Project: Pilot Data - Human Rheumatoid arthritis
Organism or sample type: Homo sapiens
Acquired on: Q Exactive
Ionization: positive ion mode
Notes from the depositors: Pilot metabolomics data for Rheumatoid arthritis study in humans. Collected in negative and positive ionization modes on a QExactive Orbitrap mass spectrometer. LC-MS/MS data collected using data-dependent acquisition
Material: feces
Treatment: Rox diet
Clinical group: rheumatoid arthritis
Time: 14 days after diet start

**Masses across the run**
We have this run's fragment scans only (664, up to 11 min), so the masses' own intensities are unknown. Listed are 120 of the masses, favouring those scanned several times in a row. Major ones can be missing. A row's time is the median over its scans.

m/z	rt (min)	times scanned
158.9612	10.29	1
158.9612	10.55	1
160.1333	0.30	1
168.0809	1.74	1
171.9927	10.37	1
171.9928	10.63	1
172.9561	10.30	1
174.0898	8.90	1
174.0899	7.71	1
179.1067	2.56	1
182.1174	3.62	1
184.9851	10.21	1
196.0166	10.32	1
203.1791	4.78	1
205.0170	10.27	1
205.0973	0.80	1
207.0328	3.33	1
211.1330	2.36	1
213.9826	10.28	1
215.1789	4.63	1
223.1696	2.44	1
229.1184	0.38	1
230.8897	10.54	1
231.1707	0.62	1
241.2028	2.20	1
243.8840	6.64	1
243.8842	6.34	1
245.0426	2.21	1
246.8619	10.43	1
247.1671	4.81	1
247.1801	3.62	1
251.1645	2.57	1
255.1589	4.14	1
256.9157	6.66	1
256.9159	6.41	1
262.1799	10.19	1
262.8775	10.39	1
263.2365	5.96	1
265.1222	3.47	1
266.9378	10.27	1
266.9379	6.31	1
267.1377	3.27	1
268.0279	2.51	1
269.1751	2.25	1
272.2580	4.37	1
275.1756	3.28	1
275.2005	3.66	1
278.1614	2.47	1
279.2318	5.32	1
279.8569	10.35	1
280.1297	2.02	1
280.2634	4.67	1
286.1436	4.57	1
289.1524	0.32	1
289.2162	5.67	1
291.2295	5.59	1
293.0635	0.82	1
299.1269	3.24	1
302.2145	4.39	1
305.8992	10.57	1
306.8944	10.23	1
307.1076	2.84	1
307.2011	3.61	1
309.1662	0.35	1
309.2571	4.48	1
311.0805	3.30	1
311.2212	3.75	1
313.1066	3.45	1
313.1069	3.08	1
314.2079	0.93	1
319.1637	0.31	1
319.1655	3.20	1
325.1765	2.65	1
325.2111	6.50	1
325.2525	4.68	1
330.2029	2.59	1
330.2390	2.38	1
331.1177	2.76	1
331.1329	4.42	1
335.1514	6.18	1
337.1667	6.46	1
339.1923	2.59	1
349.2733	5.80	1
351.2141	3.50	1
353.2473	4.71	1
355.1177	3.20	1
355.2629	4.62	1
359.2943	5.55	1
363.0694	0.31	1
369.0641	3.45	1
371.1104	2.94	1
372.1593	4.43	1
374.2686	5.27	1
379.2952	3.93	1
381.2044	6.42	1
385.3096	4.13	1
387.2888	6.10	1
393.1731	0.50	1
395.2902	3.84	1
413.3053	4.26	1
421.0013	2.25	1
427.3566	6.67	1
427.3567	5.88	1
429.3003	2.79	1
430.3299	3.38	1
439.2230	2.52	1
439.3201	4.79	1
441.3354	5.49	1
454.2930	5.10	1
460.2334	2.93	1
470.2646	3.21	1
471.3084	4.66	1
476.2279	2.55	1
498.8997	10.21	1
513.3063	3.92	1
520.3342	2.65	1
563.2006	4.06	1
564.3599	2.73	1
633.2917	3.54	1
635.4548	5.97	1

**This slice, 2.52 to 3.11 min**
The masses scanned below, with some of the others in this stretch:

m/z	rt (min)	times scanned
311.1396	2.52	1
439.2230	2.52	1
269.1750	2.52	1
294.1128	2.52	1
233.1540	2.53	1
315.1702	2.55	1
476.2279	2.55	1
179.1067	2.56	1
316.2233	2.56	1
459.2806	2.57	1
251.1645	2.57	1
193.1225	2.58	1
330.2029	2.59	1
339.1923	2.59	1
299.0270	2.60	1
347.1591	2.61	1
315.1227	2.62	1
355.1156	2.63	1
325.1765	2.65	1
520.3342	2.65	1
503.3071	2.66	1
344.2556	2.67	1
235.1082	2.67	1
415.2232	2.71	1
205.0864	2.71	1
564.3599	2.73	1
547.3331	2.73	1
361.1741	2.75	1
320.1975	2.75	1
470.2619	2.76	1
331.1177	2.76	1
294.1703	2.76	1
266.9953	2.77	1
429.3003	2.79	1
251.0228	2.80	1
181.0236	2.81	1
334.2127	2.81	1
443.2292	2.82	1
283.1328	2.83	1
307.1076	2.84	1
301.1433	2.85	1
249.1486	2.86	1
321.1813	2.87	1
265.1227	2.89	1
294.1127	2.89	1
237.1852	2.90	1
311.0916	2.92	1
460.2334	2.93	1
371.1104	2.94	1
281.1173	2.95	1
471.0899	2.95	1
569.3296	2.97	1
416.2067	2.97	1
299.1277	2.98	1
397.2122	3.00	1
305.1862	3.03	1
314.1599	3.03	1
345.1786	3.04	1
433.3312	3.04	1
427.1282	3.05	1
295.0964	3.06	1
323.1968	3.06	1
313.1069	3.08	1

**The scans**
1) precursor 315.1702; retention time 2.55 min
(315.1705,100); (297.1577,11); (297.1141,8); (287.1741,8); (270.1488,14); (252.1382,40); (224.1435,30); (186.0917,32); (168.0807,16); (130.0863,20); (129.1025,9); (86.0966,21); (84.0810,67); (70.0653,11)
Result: Ion formula C18H23N2O3+; adduct and structure open. (p = 0.91).
Peak assignments: 70.0653 C4H8N+; 84.0810 C5H10N+; 86.0966 C5H12N+; 129.1025 C6H13N2O+; 130.0863 C6H12NO2+; 168.0807 C12H10N+; 186.0917 C12H12NO+; 224.1435 C16H18N+; 252.1382 C17H18NO+; 270.1488 C17H20NO2+; 287.1741 C17H23N2O2+; 315.1705 C18H23N2O3+ precursor

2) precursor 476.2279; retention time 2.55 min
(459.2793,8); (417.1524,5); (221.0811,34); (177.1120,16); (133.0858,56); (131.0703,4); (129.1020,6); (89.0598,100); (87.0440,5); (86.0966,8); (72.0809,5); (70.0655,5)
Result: Tentative composition C25H34NO8+. The call may need more than this one scan. (p = 0.52).
Peak assignments: 70.0655 C4H8N+; 72.0809 C4H10N+; 86.0966 C5H12N+; 87.0440 C4H7O2+; 89.0598 C4H9O2+; 131.0703 C6H11O3+; 133.0858 C6H13O3+; 177.1120 C8H17O4+; 221.0811 C12H13O4+; 417.1524 C22H25O8+

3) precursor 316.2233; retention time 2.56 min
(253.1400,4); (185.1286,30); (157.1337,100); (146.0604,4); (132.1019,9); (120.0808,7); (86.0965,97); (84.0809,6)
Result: Ion C15H30N3O4+, likely [M+H]+ of C15H29N3O4; structure open. (p = 0.99).
Peak assignments: 84.0809 C5H10N+; 86.0965 C5H12N+; 120.0808 C8H10N+; 132.1019 C6H14NO2+; 146.0604 C9H8NO+; 157.1337 C8H17N2O+; 185.1286 C9H17N2O2+
Ranked candidates for C15H29N3O4 [M+H]+: Ala-Ile-Ile, CCC(C)C(NC(=O)C(NC(=O)C(C)N)C(C)CC)C(=O)O 0.08; Ala-Ile-Leu, CCC(C)C(NC(=O)C(C)N)C(=O)NC(CC(C)C)C(=O)O 0.06; Ala-Leu-Ile, CCC(C)C(NC(=O)C(CC(C)C)NC(=O)C(C)N)C(=O)O 0.05; Ala-Leu-Leu, CC(C)CC(NC(=O)C(CC(C)C)NC(=O)C(C)N)C(=O)O 0.03; none of these 0.78

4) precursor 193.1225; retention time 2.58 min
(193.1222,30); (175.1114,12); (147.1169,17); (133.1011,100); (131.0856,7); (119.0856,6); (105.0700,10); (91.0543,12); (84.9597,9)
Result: Ion formula C12H17O2+; adduct and structure open. (p = 1.00).
Peak assignments: 91.0543 C7H7+; 105.0700 C8H9+; 119.0856 C9H11+; 131.0856 C10H11+; 133.1011 C10H13+; 147.1169 C11H15+; 175.1114 C12H15O+; 193.1222 C12H17O2+ precursor
Ranked candidates for C12H16O2 [M+H]+: CC(=O)OC1CC2CC1C1CC=CC21 0.21; C=C(C)C1C=CC2(C)OC(=O)CC2C1 0.06; none of these 0.73

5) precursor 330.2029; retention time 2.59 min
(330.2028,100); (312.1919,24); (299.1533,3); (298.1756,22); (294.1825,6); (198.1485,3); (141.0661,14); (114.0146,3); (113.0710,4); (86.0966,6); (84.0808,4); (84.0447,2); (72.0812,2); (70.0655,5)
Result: Ion C15H28N3O5+, likely [M+H]+ of C15H27N3O5; structure open. (p = 0.81).
Peak assignments: 70.0655 C4H8N+; 72.0812 C4H10N+; 84.0447 C4H6NO+; 84.0808 C5H10N+; 86.0966 C5H12N+; 113.0710 C5H9N2O+; 141.0661 C6H9N2O2+; 198.1485 C11H20NO2+; 294.1825 C15H24N3O3+; 298.1756 C14H24N3O4+; 312.1919 C15H26N3O4+; 330.2028 C15H28N3O5+ precursor

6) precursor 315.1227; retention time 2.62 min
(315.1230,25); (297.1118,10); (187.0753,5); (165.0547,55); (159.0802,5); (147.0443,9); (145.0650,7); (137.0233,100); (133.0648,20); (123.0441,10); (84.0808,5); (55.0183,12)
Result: Ion formula C18H19O5+; adduct and structure open. (p = 0.99).
Peak assignments: 55.0183 C3H3O+; 123.0441 C7H7O2+; 133.0648 C9H9O+; 137.0233 C7H5O3+; 145.0650 C10H9O+; 147.0443 C9H7O2+; 159.0802 C11H11O+; 165.0547 C9H9O3+; 187.0753 C12H11O2+; 297.1118 C18H17O4+; 315.1230 C18H19O5+ precursor

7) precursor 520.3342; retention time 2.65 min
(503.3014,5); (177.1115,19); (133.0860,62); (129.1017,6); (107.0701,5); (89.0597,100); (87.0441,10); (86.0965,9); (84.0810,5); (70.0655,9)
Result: Ion formula C22H50NO12+; adduct and structure open. (p = 0.98). Likely class: Organooxygen compounds.
Peak assignments: 87.0441 C4H7O2+; 89.0597 C4H9O2+; 107.0701 C4H11O3+; 133.0860 C6H13O3+; 177.1115 C8H17O4+

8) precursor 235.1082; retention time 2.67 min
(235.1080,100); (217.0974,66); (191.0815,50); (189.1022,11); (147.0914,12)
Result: Ion C12H15N2O3+, likely [M+H]+ of C12H14N2O3; structure open. (p = 0.86).
Peak assignments: 147.0914 C9H11N2+; 189.1022 C11H13N2O+; 191.0815 C10H11N2O2+; 217.0974 C12H13N2O2+; 235.1080 C12H15N2O3+ precursor

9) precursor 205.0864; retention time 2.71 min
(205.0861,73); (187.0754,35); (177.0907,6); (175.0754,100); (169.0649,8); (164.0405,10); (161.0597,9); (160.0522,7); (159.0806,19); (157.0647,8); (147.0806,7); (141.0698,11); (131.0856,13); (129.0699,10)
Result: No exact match. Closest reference: 1-[3-hydroxy-2-(2-hydroxypropan-2-yl)-2,3-dihydro-1-benzofuran-5-yl]ethanone, CC(=O)c1ccc2c(c1)C(O)C(C(C)(C)O)O2 ([M+H-H2O]+ 219.1016), shifted by -14.0157 (-CH2). That gives C12H13O3+. The link is tentative.
Peak assignments: 129.0699 C10H9+; 131.0856 C10H11+; 141.0698 C11H9+; 157.0647 C11H9O+; 159.0806 C11H11O+; 161.0597 C10H9O2+; 169.0649 C12H9O+; 175.0754 C11H11O2+; 187.0754 C12H11O2+; 205.0861 C12H13O3+ precursor

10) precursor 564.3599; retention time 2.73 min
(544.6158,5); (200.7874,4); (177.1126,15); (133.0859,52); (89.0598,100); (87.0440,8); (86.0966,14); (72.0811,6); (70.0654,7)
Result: Best structure, with high confidence: dodecaethylene glycol, OCCOCCOCCOCCOCCOCCOCCOCCOCCOCCOCCOCCO (C24H50O13, [M+NH4]+). (p = 0.94).
Peak assignments: 87.0440 C4H7O2+; 89.0598 C4H9O2+ (*CCOCCO); 133.0859 C6H13O3+ (*CCOCCOCCO); 177.1126 C8H17O4+ (*CCOCCOCCOCCO)
Ranked candidates for C24H50O13 [M+NH4]+: dodecaethylene glycol, OCCOCCOCCOCCOCCOCCOCCOCCOCCOCCOCCOCCO 0.94; none of these 0.06

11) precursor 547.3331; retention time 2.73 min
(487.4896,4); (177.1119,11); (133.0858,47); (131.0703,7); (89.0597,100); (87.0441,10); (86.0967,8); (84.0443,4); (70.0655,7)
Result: Appears at about the same time as scan 10, and together they fit one molecule, C24H50O13, as [M+NH4]+ there and [M+H]+ here. Likely dodecaethylene glycol, OCCOCCOCCOCCOCCOCCOCCOCCOCCOCCOCCOCCO (C24H50O13, [M+H]+). (p = 0.82). Likely class: Organooxygen compounds.
Peak assignments: 87.0441 C4H7O2+; 89.0597 C4H9O2+ (*CCOCCO); 131.0703 C6H11O3+; 133.0858 C6H13O3+ (*CCOCCOCCO); 177.1119 C8H17O4+ (*CCOCCOCCOCCO)
Ranked candidates for C24H50O13 [M+H]+: dodecaethylene glycol, OCCOCCOCCOCCOCCOCCOCCOCCOCCOCCOCCOCCO 0.82; none of these 0.18

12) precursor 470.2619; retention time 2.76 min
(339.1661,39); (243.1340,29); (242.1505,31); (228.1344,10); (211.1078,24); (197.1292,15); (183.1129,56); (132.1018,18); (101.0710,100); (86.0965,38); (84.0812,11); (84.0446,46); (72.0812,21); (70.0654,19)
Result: Ion C21H36N5O7+, likely [M+H]+ of C21H35N5O7; structure open. (p = 0.95). Likely class: Polypeptides.
Peak assignments: 70.0654 C4H8N+; 72.0812 C4H10N+; 84.0446 C4H6NO+; 84.0812 C5H10N+; 86.0965 C5H12N+; 101.0710 C4H9N2O+; 132.1018 C6H14NO2+; 183.1129 C9H15N2O2+; 197.1292 C10H17N2O2+; 211.1078 C10H15N2O3+; 228.1344 C10H18N3O3+; 242.1505 C11H20N3O3+; 243.1340 C11H19N2O4+; 339.1661 C15H23N4O5+

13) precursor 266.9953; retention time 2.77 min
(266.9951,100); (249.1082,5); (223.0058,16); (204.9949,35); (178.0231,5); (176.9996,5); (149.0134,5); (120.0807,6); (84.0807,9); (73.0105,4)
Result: Neutral losses: CO2 to 223.0058.

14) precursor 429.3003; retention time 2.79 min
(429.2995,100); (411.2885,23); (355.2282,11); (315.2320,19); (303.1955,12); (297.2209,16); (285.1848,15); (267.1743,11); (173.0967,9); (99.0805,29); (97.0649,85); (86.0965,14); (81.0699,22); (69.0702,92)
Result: Neutral losses: H2O to 411.2885. Small ions: 86.0965 C5H12N+, 81.0699 C6H9+, 69.0702 C5H9+. Commonly read as 86.0965 (leucine or isoleucine immonium), though other structures fit.

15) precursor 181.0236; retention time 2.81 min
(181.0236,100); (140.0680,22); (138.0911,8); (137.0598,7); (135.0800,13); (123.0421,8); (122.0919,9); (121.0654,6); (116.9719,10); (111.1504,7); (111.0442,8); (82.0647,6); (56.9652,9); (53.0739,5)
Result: Unknown.

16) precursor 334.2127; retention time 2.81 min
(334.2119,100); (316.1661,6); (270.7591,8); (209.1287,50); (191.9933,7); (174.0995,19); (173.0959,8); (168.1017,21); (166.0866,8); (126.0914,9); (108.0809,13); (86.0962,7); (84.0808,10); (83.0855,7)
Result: Tentative composition C18H28N3O3+. Another ion of the same compound would help confirm this. (p = 0.78).
Peak assignments: 83.0855 C6H11+; 84.0808 C5H10N+; 86.0962 C5H12N+; 108.0809 C7H10N+; 126.0914 C7H12NO+; 166.0866 C9H12NO2+; 168.1017 C9H14NO2+; 173.0959 C12H13O+; 209.1287 C11H17N2O2+; 334.2119 C18H28N3O3+ precursor

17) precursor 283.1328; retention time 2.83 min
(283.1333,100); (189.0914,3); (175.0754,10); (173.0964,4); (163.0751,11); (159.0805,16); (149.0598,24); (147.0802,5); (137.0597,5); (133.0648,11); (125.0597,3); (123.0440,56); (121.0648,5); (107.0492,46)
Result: Ion formula C18H19O3+; adduct and structure open. (p = 0.99).
Peak assignments: 107.0492 C7H7O+; 121.0648 C8H9O+; 123.0440 C7H7O2+; 125.0597 C7H9O2+; 133.0648 C9H9O+; 137.0597 C8H9O2+; 147.0802 C10H11O+; 149.0598 C9H9O2+; 159.0805 C11H11O+; 163.0751 C10H11O2+; 173.0964 C12H13O+; 175.0754 C11H11O2+; 189.0914 C12H13O2+; 283.1333 C18H19O3+ precursor

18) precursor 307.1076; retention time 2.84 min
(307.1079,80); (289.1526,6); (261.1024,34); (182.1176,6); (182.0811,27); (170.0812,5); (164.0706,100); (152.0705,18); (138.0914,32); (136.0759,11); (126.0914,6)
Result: Ion formula C18H15N2O3+; adduct and structure open. (p = 0.99).
Peak assignments: 136.0759 C8H10NO+; 152.0705 C8H10NO2+; 164.0706 C9H10NO2+; 261.1024 C17H13N2O+; 307.1079 C18H15N2O3+ precursor

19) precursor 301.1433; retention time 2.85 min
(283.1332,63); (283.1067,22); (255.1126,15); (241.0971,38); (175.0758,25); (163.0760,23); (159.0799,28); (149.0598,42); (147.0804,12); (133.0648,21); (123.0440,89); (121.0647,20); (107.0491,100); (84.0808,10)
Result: Formula only (level 4): ion C18H21O4+; adduct uncertain.
Peak assignments: 107.0491 C7H7O+; 121.0647 C8H9O+; 123.0440 C7H7O2+; 133.0648 C9H9O+; 147.0804 C10H11O+; 149.0598 C9H9O2+; 159.0799 C11H11O+; 163.0760 C10H11O2+; 175.0758 C11H11O2+; 283.1332 C18H19O3+

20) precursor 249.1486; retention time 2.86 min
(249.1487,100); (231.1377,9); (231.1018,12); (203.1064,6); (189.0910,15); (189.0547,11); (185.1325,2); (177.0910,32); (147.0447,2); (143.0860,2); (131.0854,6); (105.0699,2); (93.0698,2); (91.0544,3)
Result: Ion formula C15H21O3+; adduct and structure open. (p = 1.00).
Peak assignments: 91.0544 C7H7+; 93.0698 C7H9+; 105.0699 C8H9+; 131.0854 C10H11+; 143.0860 C11H11+; 147.0447 C9H7O2+; 177.0910 C11H13O2+; 185.1325 C14H17+; 189.0910 C12H13O2+; 203.1064 C13H15O2+; 231.1377 C15H19O2+; 249.1487 C15H21O3+ precursor

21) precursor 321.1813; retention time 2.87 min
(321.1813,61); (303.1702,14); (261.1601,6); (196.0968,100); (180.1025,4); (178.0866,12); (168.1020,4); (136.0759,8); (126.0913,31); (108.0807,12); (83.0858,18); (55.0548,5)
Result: Tentative composition C17H25N2O4+. (p = 0.81).
Peak assignments: 55.0548 C4H7+; 83.0858 C6H11+; 108.0807 C7H10N+; 126.0913 C7H12NO+; 136.0759 C8H10NO+; 168.1020 C9H14NO2+; 178.0866 C10H12NO2+; 180.1025 C10H14NO2+; 196.0968 C10H14NO3+; 261.1601 C15H21N2O2+; 303.1702 C17H23N2O3+; 321.1813 C17H25N2O4+ precursor

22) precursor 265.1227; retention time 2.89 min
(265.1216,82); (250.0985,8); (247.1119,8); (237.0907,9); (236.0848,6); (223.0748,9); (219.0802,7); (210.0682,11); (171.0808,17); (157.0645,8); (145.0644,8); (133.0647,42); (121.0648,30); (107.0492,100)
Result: Ion formula C18H17O2+; adduct and structure open. (p = 1.00).
Peak assignments: 107.0492 C7H7O+; 121.0648 C8H9O+; 133.0647 C9H9O+; 145.0644 C10H9O+; 157.0645 C11H9O+; 171.0808 C12H11O+; 210.0682 C14H10O2+•; 219.0802 C16H11O+; 223.0748 C15H11O2+; 237.0907 C16H13O2+; 247.1119 C18H15O+; 265.1216 C18H17O2+ precursor
Ranked candidates: 5,6,11,12-tetrahydrochrysene-2,8-diol, Oc1ccc2c(c1)CCC1=C2CCc2cc(O)ccc21 as [M+H]+ 0.06; 3'-methyl-2,2'-spirobi[1,3-dihydroindene]-1',5,5'-triol, CC1c2cc(O)ccc2C(O)C12Cc1ccc(O)cc1C2 as [M+H-H2O]+ 0.04; none of these 0.90

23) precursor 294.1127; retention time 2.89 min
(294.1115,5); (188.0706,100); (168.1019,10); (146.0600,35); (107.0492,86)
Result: Tentative composition C18H16NO3+. (p = 0.57).
Peak assignments: 107.0492 C7H7O+; 146.0600 C9H8NO+; 188.0706 C11H10NO2+; 294.1115 C18H16NO3+ precursor

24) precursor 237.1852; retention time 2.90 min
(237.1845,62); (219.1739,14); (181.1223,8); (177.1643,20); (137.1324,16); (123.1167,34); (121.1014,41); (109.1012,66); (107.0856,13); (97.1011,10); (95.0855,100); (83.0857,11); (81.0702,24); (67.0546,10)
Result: Ion C15H25O2+, likely [M+H]+ of C15H24O2; structure open. (p = 0.86).
Peak assignments: 67.0546 C5H7+; 81.0702 C6H9+; 83.0857 C6H11+; 95.0855 C7H11+; 97.1011 C7H13+; 107.0856 C8H11+; 109.1012 C8H13+; 121.1014 C9H13+; 123.1167 C9H15+; 137.1324 C10H17+; 177.1643 C13H21+; 181.1223 C11H17O2+; 219.1739 C15H23O+; 237.1845 C15H25O2+ precursor

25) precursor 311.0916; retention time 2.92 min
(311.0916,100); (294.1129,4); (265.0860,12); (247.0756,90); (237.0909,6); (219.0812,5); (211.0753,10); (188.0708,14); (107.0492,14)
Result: Ion C18H15O5+, likely [M+H]+ of C18H14O5; structure open. (p = 0.95).
Peak assignments: 107.0492 C7H7O+; 211.0753 C14H11O2+; 219.0812 C16H11O+; 237.0909 C16H13O2+; 247.0756 C17H11O2+; 265.0860 C17H13O3+; 311.0916 C18H15O5+ precursor

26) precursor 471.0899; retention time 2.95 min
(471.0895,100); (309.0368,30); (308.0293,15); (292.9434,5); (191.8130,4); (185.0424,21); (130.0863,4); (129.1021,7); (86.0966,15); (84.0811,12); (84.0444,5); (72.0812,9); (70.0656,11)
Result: Neutral losses: C6H10O5 to 309.0368. Small ions: 86.0966 C5H12N+, 84.0811 C5H10N+, 84.0444 C4H6NO+, 72.0812 C4H10N+, 70.0656 C4H8N+. Commonly read as 86.0966 (leucine or isoleucine immonium), 84.0811 (lysine or pipecolate immonium), 84.0444 (glutamate or glutamine fragment), though other structures fit.

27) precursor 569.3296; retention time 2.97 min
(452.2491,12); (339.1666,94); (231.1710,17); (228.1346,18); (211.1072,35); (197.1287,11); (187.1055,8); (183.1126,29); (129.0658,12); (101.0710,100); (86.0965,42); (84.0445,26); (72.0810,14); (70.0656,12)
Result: Ion C26H45N6O8+, likely [M+H]+ of C26H44N6O8; structure open. (p = 0.93). Likely class: Polypeptides.
Peak assignments: 70.0656 C4H8N+; 72.0810 C4H10N+; 84.0445 C4H6NO+; 86.0965 C5H12N+; 101.0710 C4H9N2O+; 129.0658 C5H9N2O2+; 183.1126 C9H15N2O2+; 197.1287 C10H17N2O2+; 211.1072 C10H15N2O3+; 228.1346 C10H18N3O3+; 231.1710 C11H23N2O3+; 339.1666 C15H23N4O5+; 452.2491 C21H34N5O6+
Ranked candidates for C26H44N6O8 [M+H]+: CCC(C)C(NC(=O)C(CCC(N)=O)NC(=O)C(NC(=O)C1CCC(=O)N1)C(C)C)C(=O)NC(C(=O)O)C(C)C (in silico) 0.06; CC(C)CC(NC(=O)C(CCC(N)=O)NC(=O)C(NC(=O)C1CCC(=O)N1)C(C)C)C(=O)NC(C(=O)O)C(C)C (in silico) 0.05; none of these 0.89

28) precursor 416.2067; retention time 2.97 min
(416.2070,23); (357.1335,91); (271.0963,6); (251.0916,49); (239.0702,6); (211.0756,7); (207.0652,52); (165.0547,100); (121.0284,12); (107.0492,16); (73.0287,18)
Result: Tentative composition C23H30NO6+. (p = 0.55).
Peak assignments: 73.0287 C3H5O2+; 107.0492 C7H7O+; 121.0284 C7H5O2+; 165.0547 C9H9O3+; 207.0652 C11H11O4+; 211.0756 C14H11O2+; 239.0702 C15H11O3+; 251.0916 C13H15O5+; 271.0963 C16H15O4+; 357.1335 C20H21O6+; 416.2070 C23H30NO6+ precursor

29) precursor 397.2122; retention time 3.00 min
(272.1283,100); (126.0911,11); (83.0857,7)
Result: Candidate ion formulas, none certain: C23H29N2O4+, score 0.64. Top candidate: [M+H]+ of C23H28N2O4. Under C23H29N2O4+: fragments: 272.1283 C16H18NO3+, 126.0911 C7H12NO+, 83.0857 C6H11+.

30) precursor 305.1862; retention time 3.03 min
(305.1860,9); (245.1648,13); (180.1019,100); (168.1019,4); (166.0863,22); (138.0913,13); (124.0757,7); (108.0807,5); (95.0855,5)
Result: Ion formula C17H25N2O3+; adduct and structure open. (p = 0.98).
Peak assignments: 95.0855 C7H11+; 108.0807 C7H10N+; 124.0757 C7H10NO+; 138.0913 C8H12NO+; 166.0863 C9H12NO2+; 168.1019 C9H14NO2+; 180.1019 C10H14NO2+; 245.1648 C15H21N2O+; 305.1860 C17H25N2O3+ precursor

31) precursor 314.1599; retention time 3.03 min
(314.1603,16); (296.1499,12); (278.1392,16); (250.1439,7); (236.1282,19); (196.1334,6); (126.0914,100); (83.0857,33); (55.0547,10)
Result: Ion formula C15H24NO6+; adduct and structure open. (p = 0.97). Likely class: Carboxylic acids and derivatives.
Peak assignments: 55.0547 C4H7+; 83.0857 C6H11+; 126.0914 C7H12NO+; 196.1334 C11H18NO2+; 236.1282 C13H18NO3+; 250.1439 C14H20NO3+; 278.1392 C15H20NO4+; 296.1499 C15H22NO5+; 314.1603 C15H24NO6+ precursor

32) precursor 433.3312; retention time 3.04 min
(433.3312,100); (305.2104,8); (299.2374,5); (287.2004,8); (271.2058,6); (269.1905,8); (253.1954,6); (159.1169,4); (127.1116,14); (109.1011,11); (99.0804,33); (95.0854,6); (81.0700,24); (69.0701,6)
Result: Ion formula C27H45O4+; adduct and structure open. (p = 1.00).
Peak assignments: 69.0701 C5H9+; 81.0700 C6H9+; 95.0854 C7H11+; 99.0804 C6H11O+; 109.1011 C8H13+; 127.1116 C8H15O+; 159.1169 C12H15+; 271.2058 C19H27O+; 287.2004 C19H27O2+; 299.2374 C21H31O+; 305.2104 C19H29O3+; 433.3312 C27H45O4+ precursor

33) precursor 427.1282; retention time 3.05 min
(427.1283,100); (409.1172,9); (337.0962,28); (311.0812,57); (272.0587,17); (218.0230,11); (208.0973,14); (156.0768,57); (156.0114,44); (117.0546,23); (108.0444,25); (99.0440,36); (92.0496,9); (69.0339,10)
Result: Ion C17H23N4O7S+, likely [M+H]+ of C17H22N4O7S; structure open. (p = 0.92).
Peak assignments: 69.0339 C4H5O+; 92.0496 C6H6N+; 99.0440 C5H7O2+; 108.0444 C6H6NO+; 117.0546 C5H9O3+; 156.0114 C6H6NO2S+; 156.0768 C6H10N3O2+; 208.0973 C11H14NO3+; 272.0587 C11H14NO5S+; 311.0812 C12H15N4O4S+; 337.0962 C14H17N4O4S+; 409.1172 C17H21N4O6S+; 427.1283 C17H23N4O7S+ precursor
Ranked candidates for C17H22N4O7S [M+H]+: COc1cc(NS(=O)(=O)c2ccc(NC3CC(O)C(CO)O3)cc2)nc(OC)n1 (in silico) 0.12; none of these 0.88

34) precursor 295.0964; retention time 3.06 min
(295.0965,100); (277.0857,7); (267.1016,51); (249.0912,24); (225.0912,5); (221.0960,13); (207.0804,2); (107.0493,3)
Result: Ion formula C18H15O4+; adduct and structure open. (p = 1.00).
Peak assignments: 107.0493 C7H7O+; 207.0804 C15H11O+; 221.0960 C16H13O+; 225.0912 C15H13O2+; 249.0912 C17H13O2+; 267.1016 C17H15O3+; 277.0857 C18H13O3+; 295.0965 C18H15O4+ precursor

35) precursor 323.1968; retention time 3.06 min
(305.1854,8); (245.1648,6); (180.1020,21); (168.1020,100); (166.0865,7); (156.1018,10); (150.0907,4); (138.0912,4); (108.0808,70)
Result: Tentative composition C17H27N2O4+. (p = 0.64).
Peak assignments: 108.0808 C7H10N+; 138.0912 C8H12NO+; 150.0907 C9H12NO+; 156.1018 C8H14NO2+; 166.0865 C9H12NO2+; 168.1020 C9H14NO2+; 180.1020 C10H14NO2+; 245.1648 C15H21N2O+; 305.1854 C17H25N2O3+

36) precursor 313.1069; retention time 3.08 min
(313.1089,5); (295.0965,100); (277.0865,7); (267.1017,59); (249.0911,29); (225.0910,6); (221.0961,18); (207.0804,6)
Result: Ion C18H17O5+, likely [M+H]+ of C18H16O5; structure open. (p = 0.89).
Peak assignments: 207.0804 C15H11O+; 221.0961 C16H13O+; 225.0910 C15H13O2+; 249.0911 C17H13O2+; 267.1017 C17H15O3+; 277.0865 C18H13O3+; 295.0965 C18H15O4+; 313.1089 C18H17O5+ precursor

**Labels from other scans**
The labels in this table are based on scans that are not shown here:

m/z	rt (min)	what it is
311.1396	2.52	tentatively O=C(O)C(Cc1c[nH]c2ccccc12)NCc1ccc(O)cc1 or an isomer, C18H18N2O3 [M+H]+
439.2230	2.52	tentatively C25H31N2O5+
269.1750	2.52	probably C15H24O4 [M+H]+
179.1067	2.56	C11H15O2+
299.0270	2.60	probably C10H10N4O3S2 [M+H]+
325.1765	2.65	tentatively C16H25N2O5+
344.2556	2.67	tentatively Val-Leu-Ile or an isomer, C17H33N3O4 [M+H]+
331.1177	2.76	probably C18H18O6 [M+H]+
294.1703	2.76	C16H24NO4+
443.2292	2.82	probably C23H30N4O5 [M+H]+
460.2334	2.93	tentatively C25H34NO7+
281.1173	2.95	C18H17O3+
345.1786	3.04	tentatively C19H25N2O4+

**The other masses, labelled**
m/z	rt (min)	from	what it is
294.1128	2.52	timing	probably [M+H-NH3]+ of the molecule that gives 311.1396 (tentatively O=C(O)C(Cc1c[nH]c2ccccc12)NCc1ccc(O)cc1 or an isomer)
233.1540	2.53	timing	probably [M+H-2H2O]+ of the molecule that gives 269.1750 (C15H24O4)
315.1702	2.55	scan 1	C18H23N2O3+
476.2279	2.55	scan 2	tentatively C25H34NO8+
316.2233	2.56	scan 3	probably C15H29N3O4 [M+H]+
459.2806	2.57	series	likely an ethoxylated polymer, in a series with steps of C2H4O
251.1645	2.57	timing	probably [M+H-H2O]+ of the molecule that gives 269.1750 (C15H24O4)
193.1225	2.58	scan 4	C12H17O2+
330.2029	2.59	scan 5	probably C15H27N3O5 [M+H]+
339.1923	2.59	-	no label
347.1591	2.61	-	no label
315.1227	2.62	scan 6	C18H19O5+
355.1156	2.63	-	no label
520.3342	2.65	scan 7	C22H50NO12+
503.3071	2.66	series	likely an ethoxylated polymer, in a series with steps of C2H4O
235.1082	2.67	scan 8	probably C12H14N2O3 [M+H]+
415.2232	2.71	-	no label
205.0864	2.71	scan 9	C12H13O3+
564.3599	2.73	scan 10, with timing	probably [M+NH4]+ of the molecule that gives 547.3331 (likely dodecaethylene glycol), usually a lab contaminant
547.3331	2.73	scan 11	likely dodecaethylene glycol, C24H50O13 [M+H]+, usually a lab contaminant
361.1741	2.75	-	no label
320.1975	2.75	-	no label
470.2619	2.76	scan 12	probably C21H35N5O7 [M+H]+
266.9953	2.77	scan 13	no label
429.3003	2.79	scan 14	no label
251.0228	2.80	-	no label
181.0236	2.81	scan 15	no label
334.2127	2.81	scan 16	tentatively C18H28N3O3+
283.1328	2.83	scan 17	C18H19O3+
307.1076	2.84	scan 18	C18H15N2O3+
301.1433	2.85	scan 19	C18H21O4+
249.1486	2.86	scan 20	C15H21O3+
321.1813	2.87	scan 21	tentatively C17H25N2O4+
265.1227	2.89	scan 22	C18H17O2+
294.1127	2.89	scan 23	tentatively C18H16NO3+
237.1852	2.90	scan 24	probably C15H24O2 [M+H]+
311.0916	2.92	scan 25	probably C18H14O5 [M+H]+
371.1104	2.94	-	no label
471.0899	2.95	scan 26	no label
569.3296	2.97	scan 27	probably C26H44N6O8 [M+H]+
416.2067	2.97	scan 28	tentatively C23H30NO6+
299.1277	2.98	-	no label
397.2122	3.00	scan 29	no label
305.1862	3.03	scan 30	C17H25N2O3+
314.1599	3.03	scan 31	C15H24NO6+
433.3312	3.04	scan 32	C27H45O4+
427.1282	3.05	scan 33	probably C17H22N4O7S [M+H]+
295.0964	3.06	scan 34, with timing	probably [M+H-H2O]+ of the molecule that gives 313.1069 (C18H16O5)
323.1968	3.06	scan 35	tentatively C17H27N2O4+
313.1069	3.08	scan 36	probably C18H16O5 [M+H]+

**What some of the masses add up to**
- At 2.52 min, 2 masses probably come from one molecule, tentatively O=C(O)C(Cc1c[nH]c2ccccc12)NCc1ccc(O)cc1 or an isomer (C18H18N2O3): 311.1396 [M+H]+ and 294.1128 [M+H-NH3]+.
- At 2.52 min, 3 masses probably come from one molecule, C15H24O4: 269.1750 [M+H]+, 251.1645 [M+H-H2O]+ and 233.1540 [M+H-2H2O]+.
- At 2.73 min, 2 masses probably come from one molecule, likely dodecaethylene glycol (C24H50O13), usually a lab contaminant: 547.3331 [M+H]+ and 564.3599 [M+NH4]+.
- At 3.08 min, 2 masses probably come from one molecule, C18H16O5: 313.1069 [M+H]+ and 295.0964 [M+H-H2O]+.